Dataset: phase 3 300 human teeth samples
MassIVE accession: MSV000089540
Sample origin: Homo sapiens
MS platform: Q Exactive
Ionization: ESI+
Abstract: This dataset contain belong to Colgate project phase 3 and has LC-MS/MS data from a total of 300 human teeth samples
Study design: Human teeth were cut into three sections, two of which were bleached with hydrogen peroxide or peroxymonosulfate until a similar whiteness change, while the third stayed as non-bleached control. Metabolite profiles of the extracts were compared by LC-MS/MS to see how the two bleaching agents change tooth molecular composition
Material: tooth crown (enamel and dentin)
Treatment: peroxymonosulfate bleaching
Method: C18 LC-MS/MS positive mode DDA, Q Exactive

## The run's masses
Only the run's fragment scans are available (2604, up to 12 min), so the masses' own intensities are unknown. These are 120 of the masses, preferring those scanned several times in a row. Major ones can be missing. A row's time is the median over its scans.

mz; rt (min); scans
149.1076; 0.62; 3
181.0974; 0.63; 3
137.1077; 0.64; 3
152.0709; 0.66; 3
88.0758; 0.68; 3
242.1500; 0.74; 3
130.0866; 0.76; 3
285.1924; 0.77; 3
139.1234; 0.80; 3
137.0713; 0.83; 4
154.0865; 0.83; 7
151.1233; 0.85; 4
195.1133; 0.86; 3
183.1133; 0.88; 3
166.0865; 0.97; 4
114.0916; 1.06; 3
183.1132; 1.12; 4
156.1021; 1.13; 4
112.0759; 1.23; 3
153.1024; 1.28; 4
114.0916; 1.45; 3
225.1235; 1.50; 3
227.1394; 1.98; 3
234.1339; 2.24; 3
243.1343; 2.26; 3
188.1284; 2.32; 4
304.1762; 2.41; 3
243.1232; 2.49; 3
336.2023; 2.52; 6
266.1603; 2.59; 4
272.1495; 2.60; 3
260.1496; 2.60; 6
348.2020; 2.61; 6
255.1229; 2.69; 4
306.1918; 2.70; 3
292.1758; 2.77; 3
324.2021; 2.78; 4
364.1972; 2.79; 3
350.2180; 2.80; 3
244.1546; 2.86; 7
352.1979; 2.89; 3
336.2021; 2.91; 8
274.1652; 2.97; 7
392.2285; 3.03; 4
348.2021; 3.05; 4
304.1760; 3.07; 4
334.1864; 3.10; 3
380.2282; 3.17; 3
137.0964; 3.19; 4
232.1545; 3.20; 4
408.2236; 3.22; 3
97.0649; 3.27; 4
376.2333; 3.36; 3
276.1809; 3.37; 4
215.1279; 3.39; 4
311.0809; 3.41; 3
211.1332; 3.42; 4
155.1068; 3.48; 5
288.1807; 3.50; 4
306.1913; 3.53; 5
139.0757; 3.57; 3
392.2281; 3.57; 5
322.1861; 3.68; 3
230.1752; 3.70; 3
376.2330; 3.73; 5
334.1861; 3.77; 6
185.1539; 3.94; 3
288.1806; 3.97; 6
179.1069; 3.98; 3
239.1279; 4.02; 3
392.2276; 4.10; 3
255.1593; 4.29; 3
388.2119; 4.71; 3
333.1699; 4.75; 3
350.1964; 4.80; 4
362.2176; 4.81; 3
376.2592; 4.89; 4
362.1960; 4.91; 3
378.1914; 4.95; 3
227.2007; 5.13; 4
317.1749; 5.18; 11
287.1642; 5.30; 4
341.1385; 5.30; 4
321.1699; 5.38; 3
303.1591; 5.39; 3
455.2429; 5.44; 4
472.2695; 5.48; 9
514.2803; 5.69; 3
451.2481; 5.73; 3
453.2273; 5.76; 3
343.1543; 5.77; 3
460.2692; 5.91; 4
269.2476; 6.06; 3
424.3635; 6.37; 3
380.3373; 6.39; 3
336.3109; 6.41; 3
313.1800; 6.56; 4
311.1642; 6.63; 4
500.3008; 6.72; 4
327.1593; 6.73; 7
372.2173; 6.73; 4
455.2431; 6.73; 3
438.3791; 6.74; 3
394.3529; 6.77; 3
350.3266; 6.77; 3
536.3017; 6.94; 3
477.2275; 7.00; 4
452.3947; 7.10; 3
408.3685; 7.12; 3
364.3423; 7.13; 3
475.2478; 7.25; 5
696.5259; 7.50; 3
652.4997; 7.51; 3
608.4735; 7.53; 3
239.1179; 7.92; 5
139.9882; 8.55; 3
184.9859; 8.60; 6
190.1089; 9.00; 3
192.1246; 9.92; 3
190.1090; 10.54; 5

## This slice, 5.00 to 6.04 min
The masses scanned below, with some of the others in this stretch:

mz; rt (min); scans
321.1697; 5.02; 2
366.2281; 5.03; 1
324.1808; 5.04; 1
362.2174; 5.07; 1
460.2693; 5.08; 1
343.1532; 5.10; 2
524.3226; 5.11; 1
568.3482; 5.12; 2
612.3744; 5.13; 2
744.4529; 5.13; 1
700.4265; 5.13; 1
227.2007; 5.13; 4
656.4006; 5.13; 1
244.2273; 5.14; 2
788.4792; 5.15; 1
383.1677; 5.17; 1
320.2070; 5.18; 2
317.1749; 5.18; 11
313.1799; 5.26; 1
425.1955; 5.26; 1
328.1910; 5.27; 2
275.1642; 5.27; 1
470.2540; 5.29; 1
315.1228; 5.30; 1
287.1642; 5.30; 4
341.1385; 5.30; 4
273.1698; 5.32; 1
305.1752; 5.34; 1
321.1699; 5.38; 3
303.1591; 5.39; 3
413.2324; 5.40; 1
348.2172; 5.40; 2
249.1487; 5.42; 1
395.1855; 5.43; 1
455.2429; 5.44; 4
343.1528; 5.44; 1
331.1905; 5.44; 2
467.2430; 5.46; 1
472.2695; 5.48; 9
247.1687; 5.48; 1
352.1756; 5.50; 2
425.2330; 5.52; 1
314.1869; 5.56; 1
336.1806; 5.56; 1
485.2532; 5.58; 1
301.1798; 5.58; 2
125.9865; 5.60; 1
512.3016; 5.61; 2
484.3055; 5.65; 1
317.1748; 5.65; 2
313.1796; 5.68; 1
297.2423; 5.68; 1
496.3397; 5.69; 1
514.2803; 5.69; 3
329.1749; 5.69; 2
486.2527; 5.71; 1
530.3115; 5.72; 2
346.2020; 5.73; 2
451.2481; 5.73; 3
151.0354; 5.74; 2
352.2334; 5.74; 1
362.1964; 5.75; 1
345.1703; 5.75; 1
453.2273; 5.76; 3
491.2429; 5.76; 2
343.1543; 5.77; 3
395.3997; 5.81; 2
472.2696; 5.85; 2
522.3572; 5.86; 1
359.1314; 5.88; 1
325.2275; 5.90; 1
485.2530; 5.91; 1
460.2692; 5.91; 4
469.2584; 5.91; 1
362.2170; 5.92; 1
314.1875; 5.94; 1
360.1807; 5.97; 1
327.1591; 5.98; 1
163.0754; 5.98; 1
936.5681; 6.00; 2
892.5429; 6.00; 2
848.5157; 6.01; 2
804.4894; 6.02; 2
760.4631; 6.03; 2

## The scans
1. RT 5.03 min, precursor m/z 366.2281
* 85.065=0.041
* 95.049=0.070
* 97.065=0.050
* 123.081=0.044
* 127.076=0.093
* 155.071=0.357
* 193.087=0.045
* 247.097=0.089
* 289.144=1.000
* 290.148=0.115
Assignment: Ion C20H32NO5+, likely [M+NH4]+ of C20H28O5; structure open. (p = 0.71).
Annotated peaks: 85.065 = C5H9O+; 95.049 = C6H7O+; 97.065 = C6H9O+; 127.076 = C7H11O2+; 155.071 = C8H11O3+; 193.087 = C11H13O3+; 289.144 = C17H21O4+

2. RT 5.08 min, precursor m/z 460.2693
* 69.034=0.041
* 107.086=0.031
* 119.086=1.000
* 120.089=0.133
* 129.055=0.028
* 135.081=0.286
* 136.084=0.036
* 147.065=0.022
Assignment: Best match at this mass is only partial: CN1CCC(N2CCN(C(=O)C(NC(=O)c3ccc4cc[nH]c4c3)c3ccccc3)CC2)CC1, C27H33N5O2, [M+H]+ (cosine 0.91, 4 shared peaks). Small ions: 135.081 C9H11O+, 119.086 C9H11+.

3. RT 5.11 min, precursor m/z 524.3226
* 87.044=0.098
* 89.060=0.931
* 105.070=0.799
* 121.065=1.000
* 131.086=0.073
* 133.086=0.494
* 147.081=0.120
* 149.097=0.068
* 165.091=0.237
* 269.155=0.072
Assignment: Tentative composition C28H46NO8+. (p = 0.57).
Annotated peaks: 87.044 = C4H7O2+; 105.070 = C8H9+; 121.065 = C8H9O+; 131.086 = C10H11+; 147.081 = C10H11O+; 149.097 = C10H13O+; 165.091 = C10H13O2+; 269.155 = C18H21O2+

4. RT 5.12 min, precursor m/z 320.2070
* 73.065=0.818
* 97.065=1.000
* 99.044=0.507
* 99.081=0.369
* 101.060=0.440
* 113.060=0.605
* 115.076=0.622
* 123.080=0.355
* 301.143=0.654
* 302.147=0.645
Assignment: Ion C15H30NO6+, likely [M+NH4]+ of C15H26O6; structure open. (p = 0.82).
Annotated peaks: 73.065 = C4H9O+; 97.065 = C6H9O+; 99.044 = C5H7O2+; 99.081 = C6H11O+; 101.060 = C5H9O2+; 113.060 = C6H9O2+; 115.076 = C6H11O2+

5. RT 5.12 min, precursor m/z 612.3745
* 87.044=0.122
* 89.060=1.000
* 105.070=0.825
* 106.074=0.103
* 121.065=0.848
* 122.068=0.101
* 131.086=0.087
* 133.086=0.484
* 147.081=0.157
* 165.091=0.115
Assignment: Ion C32H54NO10+, likely [M+NH4]+ of C32H50O10; structure open. (p = 0.89).
Annotated peaks: 87.044 = C4H7O2+; 89.060 = C4H9O2+; 105.070 = C8H9+; 121.065 = C8H9O+; 131.086 = C10H11+; 133.086 = C6H13O3+; 147.081 = C10H11O+; 165.091 = C10H13O2+
Ranked candidates for C32H50O10 [M+NH4]+: CC(c1ccccc1)c1ccc(OCCOCCOCCOCCOCCOCCOCCOCCOCCO)cc1 (in silico) (0.09); OCCOCCOCCOCCOCCOCCOCCOCCOCCOc1ccccc1CCc1ccccc1 (in silico) (0.03); not listed (0.88)

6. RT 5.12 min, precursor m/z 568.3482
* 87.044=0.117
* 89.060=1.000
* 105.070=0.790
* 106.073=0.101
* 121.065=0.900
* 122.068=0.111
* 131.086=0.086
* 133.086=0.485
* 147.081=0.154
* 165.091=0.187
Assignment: Ion C30H50NO9+, likely [M+NH4]+ of C30H46O9; structure open. (p = 0.87).
Annotated peaks: 87.044 = C4H7O2+; 89.060 = C4H9O2+; 105.070 = C8H9+; 121.065 = C8H9O+; 131.086 = C10H11+; 133.086 = C6H13O3+; 147.081 = C10H11O+; 165.091 = C10H13O2+
Ranked candidates for C30H46O9 [M+NH4]+: CC(c1ccccc1)c1ccc(OCCOCCOCCOCCOCCOCCOCCOCCO)cc1 (in silico) (0.10); not listed (0.90)

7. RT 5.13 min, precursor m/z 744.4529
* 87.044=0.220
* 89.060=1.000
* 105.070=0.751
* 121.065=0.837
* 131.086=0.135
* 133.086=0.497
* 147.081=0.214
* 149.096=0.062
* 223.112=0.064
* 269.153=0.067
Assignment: Ion C38H66NO13+, likely [M+NH4]+ of C38H62O13; structure open. (p = 0.87).
Annotated peaks: 87.044 = C4H7O2+; 89.060 = C4H9O2+; 105.070 = C8H9+; 121.065 = C8H9O+; 131.086 = C10H11+; 133.086 = C6H13O3+; 147.081 = C10H11O+; 149.096 = C10H13O+; 223.112 = C16H15O+

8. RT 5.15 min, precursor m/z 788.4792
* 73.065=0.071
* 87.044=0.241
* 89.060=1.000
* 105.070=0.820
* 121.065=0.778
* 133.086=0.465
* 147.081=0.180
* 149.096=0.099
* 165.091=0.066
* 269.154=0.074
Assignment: Ion C40H70NO14+, likely [M+NH4]+ of C40H66O14; structure open. (p = 0.79).
Annotated peaks: 73.065 = C4H9O+; 87.044 = C4H7O2+; 89.060 = C4H9O2+; 105.070 = C8H9+; 121.065 = C8H9O+; 133.086 = C6H13O3+; 147.081 = C10H11O+; 149.096 = C10H13O+; 165.091 = C10H13O2+; 269.154 = C18H21O2+

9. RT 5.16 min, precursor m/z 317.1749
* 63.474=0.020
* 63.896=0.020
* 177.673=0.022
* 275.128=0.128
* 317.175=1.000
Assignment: Ion C19H25O4+, likely [M+H]+ of C19H24O4; structure open. A better scan would help confirm this. (p = 0.91).
Annotated peaks: 275.128 = C16H19O4+; 317.175 = precursor

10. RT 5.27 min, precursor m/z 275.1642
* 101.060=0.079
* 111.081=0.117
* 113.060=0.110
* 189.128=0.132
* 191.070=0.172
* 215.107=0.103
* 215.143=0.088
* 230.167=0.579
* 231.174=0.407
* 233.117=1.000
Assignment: The ion is C17H23O3+. (p = 0.93).
Annotated peaks: 101.060 = C5H9O2+; 111.081 = C7H11O+; 113.060 = C6H9O2+; 189.128 = C13H17O+; 191.070 = C11H11O3+; 215.107 = C14H15O2+; 215.143 = C15H19O+; 230.167 = C16H22O+•; 231.174 = C16H23O+; 233.117 = C14H17O3+

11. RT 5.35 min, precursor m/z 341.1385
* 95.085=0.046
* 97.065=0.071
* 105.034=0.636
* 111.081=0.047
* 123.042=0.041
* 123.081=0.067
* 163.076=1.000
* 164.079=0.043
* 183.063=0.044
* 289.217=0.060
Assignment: The ion is C20H21O5+. (p = 0.99). Class: Benzene and substituted derivatives.
Annotated peaks: 95.085 = C7H11+; 97.065 = C6H9O+; 105.034 = C7H5O+; 111.081 = C7H11O+; 163.076 = C10H11O2+

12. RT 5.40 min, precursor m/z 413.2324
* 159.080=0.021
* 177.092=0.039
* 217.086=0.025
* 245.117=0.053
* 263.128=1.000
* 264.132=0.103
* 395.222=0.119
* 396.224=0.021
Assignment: The ion is C25H33O5+. (p = 0.94).
Annotated peaks: 245.117 = C15H17O3+; 263.128 = C15H19O4+; 395.222 = C25H31O4+

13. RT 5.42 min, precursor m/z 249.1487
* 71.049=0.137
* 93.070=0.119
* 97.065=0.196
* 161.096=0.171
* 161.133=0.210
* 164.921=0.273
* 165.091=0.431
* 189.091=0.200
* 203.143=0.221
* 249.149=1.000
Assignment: The ion is C15H21O3+. (p = 1.00).
Annotated peaks: 71.049 = C4H7O+; 93.070 = C7H9+; 97.065 = C6H9O+; 161.096 = C11H13O+; 161.133 = C12H17+; 165.091 = C10H13O2+; 189.091 = C12H13O2+; 203.143 = C14H19O+; 249.149 = precursor

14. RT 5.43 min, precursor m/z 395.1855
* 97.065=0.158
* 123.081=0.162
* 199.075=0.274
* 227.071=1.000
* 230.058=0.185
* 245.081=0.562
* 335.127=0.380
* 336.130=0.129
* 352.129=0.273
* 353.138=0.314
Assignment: Tentative composition C24H27O5+. (p = 0.63).
Annotated peaks: 97.065 = C6H9O+; 199.075 = C13H11O2+; 227.071 = C14H11O3+; 230.058 = C13H10O4+•; 245.081 = C14H13O4+; 335.127 = C21H19O4+; 353.138 = C21H21O5+

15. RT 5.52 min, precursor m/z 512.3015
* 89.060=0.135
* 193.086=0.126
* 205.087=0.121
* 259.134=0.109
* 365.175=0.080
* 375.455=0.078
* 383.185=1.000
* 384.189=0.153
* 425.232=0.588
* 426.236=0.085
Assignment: Tentative composition C30H42NO6+. A better scan would help confirm this. (p = 0.76).
Annotated peaks: 193.086 = C11H13O3+; 205.087 = C12H13O3+; 259.134 = C16H19O3+; 365.175 = C23H25O4+; 383.185 = C23H27O5+; 425.232 = C26H33O5+

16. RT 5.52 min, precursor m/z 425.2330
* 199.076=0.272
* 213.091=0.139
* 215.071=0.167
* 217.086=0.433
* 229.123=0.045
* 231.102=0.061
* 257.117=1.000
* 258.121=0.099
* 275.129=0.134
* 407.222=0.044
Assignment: The ion is C26H33O5+. (p = 0.94).
Annotated peaks: 199.076 = C13H11O2+; 213.091 = C14H13O2+; 215.071 = C13H11O3+; 217.086 = C13H13O3+; 229.123 = C15H17O2+; 231.102 = C14H15O3+; 257.117 = C16H17O3+; 275.129 = C16H19O4+; 407.222 = C26H31O4+

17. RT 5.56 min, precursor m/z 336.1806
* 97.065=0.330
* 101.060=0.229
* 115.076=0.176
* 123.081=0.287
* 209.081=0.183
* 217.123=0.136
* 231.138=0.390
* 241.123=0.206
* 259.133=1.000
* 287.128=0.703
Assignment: Ion C18H26NO5+, likely [M+NH4]+ of C18H22O5; structure open. (p = 0.95).
Annotated peaks: 97.065 = C6H9O+; 101.060 = C5H9O2+; 115.076 = C6H11O2+; 209.081 = C11H13O4+; 217.123 = C14H17O2+; 231.138 = C15H19O2+; 241.123 = C16H17O2+; 259.133 = C16H19O3+; 287.128 = C17H19O4+

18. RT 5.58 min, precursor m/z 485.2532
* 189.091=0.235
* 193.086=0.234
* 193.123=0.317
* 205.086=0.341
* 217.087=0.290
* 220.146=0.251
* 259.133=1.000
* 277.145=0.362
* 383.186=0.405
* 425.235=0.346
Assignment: Ion C28H37O7+, likely [M+H]+ of C28H36O7; structure open. (p = 0.87).
Annotated peaks: 189.091 = C12H13O2+; 193.086 = C11H13O3+; 193.123 = C12H17O2+; 205.086 = C12H13O3+; 217.087 = C13H13O3+; 220.146 = C14H20O2+•; 259.133 = C16H19O3+; 277.145 = C16H21O4+; 383.186 = C23H27O5+; 425.235 = C26H33O5+
Ranked candidates for C28H36O7 [M+H]+: CCCc1c(OCCCOc2ccc(C(C)=O)c(OC)c2CCC)ccc2c1OC(C(=O)O)CC2 (0.39); not listed (0.61)

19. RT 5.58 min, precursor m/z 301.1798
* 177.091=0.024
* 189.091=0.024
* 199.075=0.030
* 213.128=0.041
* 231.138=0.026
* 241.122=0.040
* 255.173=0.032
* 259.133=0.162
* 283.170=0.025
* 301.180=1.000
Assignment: Ion C19H25O3+, likely [M+H]+ of C19H24O3; structure open. (p = 0.85). Class: Prenol lipids.
Annotated peaks: 177.091 = C11H13O2+; 189.091 = C12H13O2+; 199.075 = C13H11O2+; 213.128 = C15H17O+; 231.138 = C15H19O2+; 259.133 = C16H19O3+; 283.170 = C19H23O2+; 301.180 = precursor
Ranked candidates for C19H24O3 [M+H]+: Sageone, CC(C)c1cc2c(c(O)c1O)C1=C(CC2)C(C)(C)CCC1=O (0.27); CC1CCCC2(C)C1=C(O)C(=O)c1cc(C(C)C)c(O)cc12 (0.12); not listed (0.61)

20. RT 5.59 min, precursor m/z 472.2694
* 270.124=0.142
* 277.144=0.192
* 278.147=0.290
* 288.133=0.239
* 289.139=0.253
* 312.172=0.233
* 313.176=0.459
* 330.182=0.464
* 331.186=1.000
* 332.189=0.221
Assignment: Tentative composition C27H38NO6+. A better scan would help confirm this. Some main peaks are unassigned, so the spectrum may be mixed.

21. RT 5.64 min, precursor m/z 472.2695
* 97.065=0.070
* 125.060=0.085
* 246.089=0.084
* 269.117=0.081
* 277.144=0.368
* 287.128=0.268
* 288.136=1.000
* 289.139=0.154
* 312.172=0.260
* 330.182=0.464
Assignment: Ion C27H38NO6+, likely [M+NH4]+ of C27H34O6; structure open. A better scan would help confirm this. (p = 0.82).
Annotated peaks: 97.065 = C6H9O+; 125.060 = C7H9O2+; 269.117 = C17H17O3+; 277.144 = C16H21O4+; 287.128 = C17H19O4+; 288.136 = C17H20O4+•; 312.172 = C20H24O3+•; 330.182 = C20H26O4+•

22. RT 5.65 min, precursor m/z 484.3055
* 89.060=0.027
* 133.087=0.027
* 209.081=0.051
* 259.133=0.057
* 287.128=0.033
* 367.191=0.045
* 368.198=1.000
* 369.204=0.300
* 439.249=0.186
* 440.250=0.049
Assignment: Tentative formulas, best first: C29H42NO5+, score 0.64. If C29H42NO5+: peaks explained: 439.249 C27H35O5+, 367.191 C23H27O4+, 259.133 C16H19O3+, 209.081 C11H13O4+. Precursor loses C2H7N to 439.249.

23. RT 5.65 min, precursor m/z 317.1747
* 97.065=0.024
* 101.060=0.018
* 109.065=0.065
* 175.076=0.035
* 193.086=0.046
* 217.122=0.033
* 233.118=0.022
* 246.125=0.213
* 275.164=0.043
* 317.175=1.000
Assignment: Ion C19H25O4+, likely [M+H]+ of C19H24O4; structure open. (p = 0.74).
Annotated peaks: 97.065 = C6H9O+; 101.060 = C5H9O2+; 109.065 = C7H9O+; 175.076 = C11H11O2+; 193.086 = C11H13O3+; 217.122 = C14H17O2+; 233.118 = C14H17O3+; 246.125 = C15H18O3+•; 275.164 = C17H23O3+; 317.175 = precursor

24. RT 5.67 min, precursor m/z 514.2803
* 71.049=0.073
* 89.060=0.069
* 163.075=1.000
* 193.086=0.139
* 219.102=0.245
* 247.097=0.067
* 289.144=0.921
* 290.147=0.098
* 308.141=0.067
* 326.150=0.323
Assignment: Tentative composition C29H40NO7+. Another ion of the same compound would help confirm this. (p = 0.50).
Annotated peaks: 71.049 = C4H7O+; 163.075 = C10H11O2+; 193.086 = C11H13O3+; 219.102 = C13H15O3+; 247.097 = C14H15O4+; 289.144 = C17H21O4+; 326.150 = C20H22O4+•

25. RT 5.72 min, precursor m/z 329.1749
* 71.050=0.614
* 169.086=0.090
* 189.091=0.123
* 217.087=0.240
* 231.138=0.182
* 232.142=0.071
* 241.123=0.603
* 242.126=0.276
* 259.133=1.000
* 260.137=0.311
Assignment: Ion C20H25O4+, likely [M+H]+ of C20H24O4; structure open. (p = 0.86).
Annotated peaks: 71.050 = C4H7O+; 169.086 = C9H13O3+; 189.091 = C12H13O2+; 217.087 = C13H13O3+; 231.138 = C15H19O2+; 241.123 = C16H17O2+; 259.133 = C16H19O3+

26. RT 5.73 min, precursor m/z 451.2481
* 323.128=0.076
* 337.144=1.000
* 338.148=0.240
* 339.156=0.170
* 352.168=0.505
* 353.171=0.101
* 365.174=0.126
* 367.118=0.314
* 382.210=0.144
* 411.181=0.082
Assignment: Tentative composition C28H35O5+. Another ion of the same compound would help confirm this. (p = 0.62).
Annotated peaks: 323.128 = C20H19O4+; 337.144 = C21H21O4+; 352.168 = C22H24O4+•; 365.174 = C23H25O4+

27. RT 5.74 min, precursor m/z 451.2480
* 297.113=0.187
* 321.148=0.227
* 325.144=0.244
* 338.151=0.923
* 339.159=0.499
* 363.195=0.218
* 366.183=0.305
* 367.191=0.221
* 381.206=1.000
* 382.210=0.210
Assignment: Tentative formulas, best first: C28H35O5+, score 0.88. If C28H35O5+: fragments: 381.206 C24H29O4+, 367.191 C23H27O4+, 363.195 C24H27O3+, 339.159 C21H23O4+, 325.144 C20H21O4+, 321.148 C21H21O3+, 297.113 C18H17O4+.

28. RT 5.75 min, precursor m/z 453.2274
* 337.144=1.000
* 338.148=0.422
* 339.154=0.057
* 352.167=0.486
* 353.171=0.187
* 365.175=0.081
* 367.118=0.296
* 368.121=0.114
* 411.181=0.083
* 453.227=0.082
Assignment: Ion C27H33O6+, likely [M+H]+ of C27H32O6; structure open. (p = 0.89).
Annotated peaks: 337.144 = C21H21O4+; 352.167 = C22H24O4+•; 365.175 = C23H25O4+; 367.118 = C21H19O6+; 411.181 = C24H27O6+; 453.227 = precursor

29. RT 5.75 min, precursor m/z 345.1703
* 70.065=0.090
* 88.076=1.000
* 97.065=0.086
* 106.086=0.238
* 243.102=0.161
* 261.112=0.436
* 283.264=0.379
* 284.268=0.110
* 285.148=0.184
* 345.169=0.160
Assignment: The ion is C20H25O5+. A better scan would help confirm this. Some main peaks are unassigned, so the spectrum may be mixed.

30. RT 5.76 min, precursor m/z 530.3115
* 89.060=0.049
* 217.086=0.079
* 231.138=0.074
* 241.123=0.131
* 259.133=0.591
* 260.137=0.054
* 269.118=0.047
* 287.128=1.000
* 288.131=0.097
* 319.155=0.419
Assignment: Ion C30H44NO7+, likely [M+NH4]+ of C30H40O7; structure open. (p = 0.78).
Annotated peaks: 217.086 = C13H13O3+; 231.138 = C15H19O2+; 241.123 = C16H17O2+; 259.133 = C16H19O3+; 269.118 = C17H17O3+; 287.128 = C17H19O4+; 319.155 = C18H23O5+

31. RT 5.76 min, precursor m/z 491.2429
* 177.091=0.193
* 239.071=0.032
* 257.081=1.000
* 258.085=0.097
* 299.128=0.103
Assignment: Ion C30H35O6+, likely [M+H]+ of C30H34O6; structure open. (p = 0.76).
Annotated peaks: 177.091 = C11H13O2+; 257.081 = C15H13O4+; 299.128 = C18H19O4+

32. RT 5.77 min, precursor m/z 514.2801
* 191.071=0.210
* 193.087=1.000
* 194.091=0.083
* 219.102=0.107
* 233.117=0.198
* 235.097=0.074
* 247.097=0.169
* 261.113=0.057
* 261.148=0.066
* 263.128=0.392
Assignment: Tentative composition C29H40NO7+. Another ion of the same compound would help confirm this. (p = 0.55).
Annotated peaks: 191.071 = C11H11O3+; 193.087 = C11H13O3+; 219.102 = C13H15O3+; 233.117 = C14H17O3+; 235.097 = C13H15O4+; 247.097 = C14H15O4+; 261.113 = C15H17O4+; 261.148 = C16H21O3+; 263.128 = C15H19O4+

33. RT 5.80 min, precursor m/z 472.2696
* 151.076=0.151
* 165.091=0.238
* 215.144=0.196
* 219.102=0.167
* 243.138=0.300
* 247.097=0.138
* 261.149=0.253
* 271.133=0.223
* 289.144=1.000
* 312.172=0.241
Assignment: Ion C27H38NO6+, likely [M+NH4]+ of C27H34O6; structure open. (p = 0.87).
Annotated peaks: 151.076 = C9H11O2+; 165.091 = C10H13O2+; 215.144 = C15H19O+; 219.102 = C13H15O3+; 243.138 = C16H19O2+; 247.097 = C14H15O4+; 261.149 = C16H21O3+; 271.133 = C17H19O3+; 289.144 = C17H21O4+; 312.172 = C20H24O3+•

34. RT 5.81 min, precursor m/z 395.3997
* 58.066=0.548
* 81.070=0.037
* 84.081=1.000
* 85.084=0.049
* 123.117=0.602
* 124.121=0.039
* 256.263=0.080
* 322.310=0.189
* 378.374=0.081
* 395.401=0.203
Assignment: Likely N-(2,2,6,6-tetramethylpiperidin-4-yl)hexadecanamide, CCCCCCCCCCCCCCCC(=O)NC1CC(C)(C)NC(C)(C)C1 or a close isomer (C25H50N2O, [M+H]+). (p = 0.71). Class: Fatty Acyls.
Annotated peaks: 58.066 = C3H8N+; 84.081 = C5H10N+; 123.117 = C9H15+; 322.310 = C21H40NO+; 378.374 = C25H48NO+; 395.401 = precursor

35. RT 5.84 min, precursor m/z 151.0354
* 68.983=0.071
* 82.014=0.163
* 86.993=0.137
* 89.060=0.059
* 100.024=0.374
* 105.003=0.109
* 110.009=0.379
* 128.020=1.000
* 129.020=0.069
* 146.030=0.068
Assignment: Likely magnesium adduct ion: MgC5H7N2O2+. (p = 0.79)

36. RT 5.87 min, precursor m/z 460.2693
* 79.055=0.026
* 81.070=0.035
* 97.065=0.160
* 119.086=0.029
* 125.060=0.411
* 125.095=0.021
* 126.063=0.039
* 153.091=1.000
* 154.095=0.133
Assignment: Tentative formulas, best first: C26H38NO6+, score 0.71. If C26H38NO6+: fragment formulas: 153.091 C9H13O2+, 125.060 C7H9O2+, 97.065 C6H9O+.

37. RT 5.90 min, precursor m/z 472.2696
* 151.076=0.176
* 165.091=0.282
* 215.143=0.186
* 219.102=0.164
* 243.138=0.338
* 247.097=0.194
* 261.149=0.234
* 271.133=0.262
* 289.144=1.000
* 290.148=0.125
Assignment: Ion C27H38NO6+, likely [M+NH4]+ of C27H34O6; structure open. (p = 0.88).
Annotated peaks: 151.076 = C9H11O2+; 165.091 = C10H13O2+; 215.143 = C15H19O+; 219.102 = C13H15O3+; 243.138 = C16H19O2+; 247.097 = C14H15O4+; 261.149 = C16H21O3+; 271.133 = C17H19O3+; 289.144 = C17H21O4+

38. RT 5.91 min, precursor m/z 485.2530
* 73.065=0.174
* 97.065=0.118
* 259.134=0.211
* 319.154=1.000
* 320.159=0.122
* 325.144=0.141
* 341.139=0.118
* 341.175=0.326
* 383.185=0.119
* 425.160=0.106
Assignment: Tentative composition C28H37O7+. A better scan would help confirm this. (p = 0.73).
Annotated peaks: 73.065 = C4H9O+; 97.065 = C6H9O+; 259.134 = C16H19O3+; 319.154 = C18H23O5+; 325.144 = C20H21O4+; 341.139 = C20H21O5+; 341.175 = C21H25O4+; 383.185 = C23H27O5+

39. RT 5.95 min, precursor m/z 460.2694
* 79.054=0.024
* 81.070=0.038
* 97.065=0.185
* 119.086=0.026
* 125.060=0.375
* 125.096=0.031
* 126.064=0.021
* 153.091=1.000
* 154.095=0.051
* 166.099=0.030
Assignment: Tentative formulas, best first: C26H38NO6+, score 0.83. If C26H38NO6+: fragments: 153.091 C9H13O2+, 125.060 C7H9O2+, 97.065 C6H9O+.

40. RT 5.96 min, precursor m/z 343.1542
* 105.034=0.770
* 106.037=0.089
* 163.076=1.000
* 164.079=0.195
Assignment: [M+H]+ of C20H22O5; best candidate, uncertain: Di(propylene glycol) dibenzoate, CC(COCC(C)OC(=O)c1ccccc1)OC(=O)c1ccccc1. (p = 0.61). Class: Benzene and substituted derivatives.
Annotated peaks: 105.034 = C7H5O+; 163.076 = C10H11O2+
Ranked candidates for C20H22O5 [M+H]+: Di(propylene glycol) dibenzoate, CC(COCC(C)OC(=O)c1ccccc1)OC(=O)c1ccccc1 (0.61); 2-(2-benzoyloxypropoxy)propyl benzoate, CC(COC(=O)c1ccccc1)OCC(C)OC(=O)c1ccccc1 (0.11); 3-(3-benzoyloxypropoxy)propyl benzoate, O=C(OCCCOCCCOC(=O)c1ccccc1)c1ccccc1 (0.10); 2-(1-benzoyloxypropan-2-yloxy)propyl benzoate, CC(COC(=O)c1ccccc1)OC(C)COC(=O)c1ccccc1 (0.09); not listed (0.09)

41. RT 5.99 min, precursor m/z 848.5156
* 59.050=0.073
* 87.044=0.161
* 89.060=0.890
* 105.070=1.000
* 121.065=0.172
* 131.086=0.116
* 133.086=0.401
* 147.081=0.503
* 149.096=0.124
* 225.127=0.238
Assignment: Ion C46H74NO13+, likely [M+NH4]+ of C46H70O13; structure open. (p = 0.71).
Annotated peaks: 59.050 = C3H7O+; 87.044 = C4H7O2+; 105.070 = C8H9+; 121.065 = C8H9O+; 131.086 = C10H11+; 147.081 = C10H11O+; 149.096 = C10H13O+; 225.127 = C16H17O+
Ranked candidates for C46H70O13 [M+NH4]+: CC(OCCOCCOCCOCCOCCOCCOCCOCCOCCOCCOCCOCCOc1ccc(C(C)c2ccccc2)cc1)c1ccccc1 (in silico) (0.11); not listed (0.89)

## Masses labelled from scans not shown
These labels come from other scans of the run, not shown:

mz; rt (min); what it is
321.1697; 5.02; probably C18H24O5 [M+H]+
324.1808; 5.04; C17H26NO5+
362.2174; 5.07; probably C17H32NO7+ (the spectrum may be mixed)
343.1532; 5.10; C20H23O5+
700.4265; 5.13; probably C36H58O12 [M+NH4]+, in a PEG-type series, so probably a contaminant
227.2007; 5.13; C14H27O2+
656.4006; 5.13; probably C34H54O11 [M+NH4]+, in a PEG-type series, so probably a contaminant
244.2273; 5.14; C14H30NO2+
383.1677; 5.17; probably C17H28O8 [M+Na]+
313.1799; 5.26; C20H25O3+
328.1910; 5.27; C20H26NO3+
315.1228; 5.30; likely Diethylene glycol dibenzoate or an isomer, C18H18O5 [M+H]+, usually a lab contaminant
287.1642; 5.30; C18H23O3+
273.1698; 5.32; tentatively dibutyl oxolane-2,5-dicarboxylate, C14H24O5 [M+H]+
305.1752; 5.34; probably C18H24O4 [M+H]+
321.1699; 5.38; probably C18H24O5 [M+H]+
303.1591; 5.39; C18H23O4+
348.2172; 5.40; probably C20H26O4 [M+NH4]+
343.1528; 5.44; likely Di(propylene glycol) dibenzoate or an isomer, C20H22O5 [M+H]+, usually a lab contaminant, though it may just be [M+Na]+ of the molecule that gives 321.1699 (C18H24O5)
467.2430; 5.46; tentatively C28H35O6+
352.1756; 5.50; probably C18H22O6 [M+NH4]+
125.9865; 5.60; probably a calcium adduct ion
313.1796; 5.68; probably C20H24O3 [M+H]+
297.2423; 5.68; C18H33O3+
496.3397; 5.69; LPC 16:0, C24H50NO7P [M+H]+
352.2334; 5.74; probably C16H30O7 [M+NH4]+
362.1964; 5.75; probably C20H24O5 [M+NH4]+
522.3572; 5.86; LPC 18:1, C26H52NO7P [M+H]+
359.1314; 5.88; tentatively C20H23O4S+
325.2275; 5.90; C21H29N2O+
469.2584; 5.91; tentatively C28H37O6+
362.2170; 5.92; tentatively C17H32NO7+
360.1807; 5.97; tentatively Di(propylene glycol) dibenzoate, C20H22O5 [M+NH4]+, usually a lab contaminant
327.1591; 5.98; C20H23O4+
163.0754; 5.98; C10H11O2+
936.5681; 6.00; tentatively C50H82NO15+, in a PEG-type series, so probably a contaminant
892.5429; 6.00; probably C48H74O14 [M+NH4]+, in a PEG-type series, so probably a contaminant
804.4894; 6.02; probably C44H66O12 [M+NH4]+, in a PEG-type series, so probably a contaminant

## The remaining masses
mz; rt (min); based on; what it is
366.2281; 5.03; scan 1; probably C20H28O5 [M+NH4]+
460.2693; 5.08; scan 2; unknown
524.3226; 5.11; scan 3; tentatively C28H46NO8+, in a PEG-type series, so probably a contaminant
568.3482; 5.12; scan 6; probably C30H46O9 [M+NH4]+, in a PEG-type series, so probably a contaminant
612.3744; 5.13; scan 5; probably C32H50O10 [M+NH4]+, in a PEG-type series, so probably a contaminant
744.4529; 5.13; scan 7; probably C38H62O13 [M+NH4]+, in a PEG-type series, so probably a contaminant
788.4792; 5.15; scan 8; probably C40H66O14 [M+NH4]+, in a PEG-type series, so probably a contaminant
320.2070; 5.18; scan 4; probably C15H26O6 [M+NH4]+
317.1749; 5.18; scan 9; probably C19H24O4 [M+H]+
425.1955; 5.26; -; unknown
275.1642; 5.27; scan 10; C17H23O3+
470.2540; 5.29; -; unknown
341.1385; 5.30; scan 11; C20H21O5+
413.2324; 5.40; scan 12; C25H33O5+
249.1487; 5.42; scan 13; C15H21O3+
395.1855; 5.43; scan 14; tentatively C24H27O5+
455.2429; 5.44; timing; probably [M+H]+ of the molecule that gives 472.2695 (C27H34O6)
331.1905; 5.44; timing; probably [M+H]+ of the molecule that gives 348.2172 (C20H26O4)
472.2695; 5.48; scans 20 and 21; probably C27H34O6 [M+NH4]+
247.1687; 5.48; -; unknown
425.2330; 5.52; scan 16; C26H33O5+
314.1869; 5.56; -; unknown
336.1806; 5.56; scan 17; probably C18H22O5 [M+NH4]+
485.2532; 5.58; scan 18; probably C28H36O7 [M+H]+
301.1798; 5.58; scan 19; probably C19H24O3 [M+H]+
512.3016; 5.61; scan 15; tentatively C30H42NO6+
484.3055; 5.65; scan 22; unknown
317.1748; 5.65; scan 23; probably C19H24O4 [M+H]+
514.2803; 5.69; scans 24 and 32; tentatively C29H40NO7+
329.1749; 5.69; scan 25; probably C20H24O4 [M+H]+
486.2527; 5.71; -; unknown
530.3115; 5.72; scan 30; probably C30H40O7 [M+NH4]+
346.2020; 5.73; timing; probably [M+NH4]+ of the molecule that gives 329.1749 (C20H24O4)
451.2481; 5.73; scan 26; tentatively C28H35O5+
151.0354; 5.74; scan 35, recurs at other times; probably a magnesium adduct ion (perhaps background, or a peak's tail)
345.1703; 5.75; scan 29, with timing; probably [M+H]+ of the molecule that gives 362.1964 (C20H24O5)
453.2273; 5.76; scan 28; probably C27H32O6 [M+H]+
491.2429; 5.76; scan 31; probably C30H34O6 [M+H]+
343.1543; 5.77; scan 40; tentatively Di(propylene glycol) dibenzoate, C20H22O5 [M+H]+, usually a lab contaminant
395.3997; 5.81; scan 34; likely N-(2,2,6,6-tetramethylpiperidin-4-yl)hexadecanamide or an isomer, C25H50N2O [M+H]+, usually a lab contaminant
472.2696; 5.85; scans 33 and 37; probably C27H34O6 [M+NH4]+
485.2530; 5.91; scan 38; tentatively C28H37O7+
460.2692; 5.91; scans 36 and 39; unknown
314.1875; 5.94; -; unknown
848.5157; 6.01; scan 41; probably C46H70O13 [M+NH4]+, in a PEG-type series, so probably a contaminant
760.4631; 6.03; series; probably an ethoxylated polymer, one of a series 44.026 Da apart in neutral mass

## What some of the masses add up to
- At 5.40 min, 2 masses probably come from one molecule, C20H26O4: 348.2172 [M+NH4]+ and 331.1905 [M+H]+.
- At 5.48 min, 2 masses probably come from one molecule, C27H34O6: 472.2695 [M+NH4]+ and 455.2429 [M+H]+.
- At 5.69 min, 2 masses probably come from one molecule, C20H24O4: 329.1749 [M+H]+ and 346.2020 [M+NH4]+.
- At 5.75 min, 2 masses probably come from one molecule, C20H24O5: 362.1964 [M+NH4]+ and 345.1703 [M+H]+.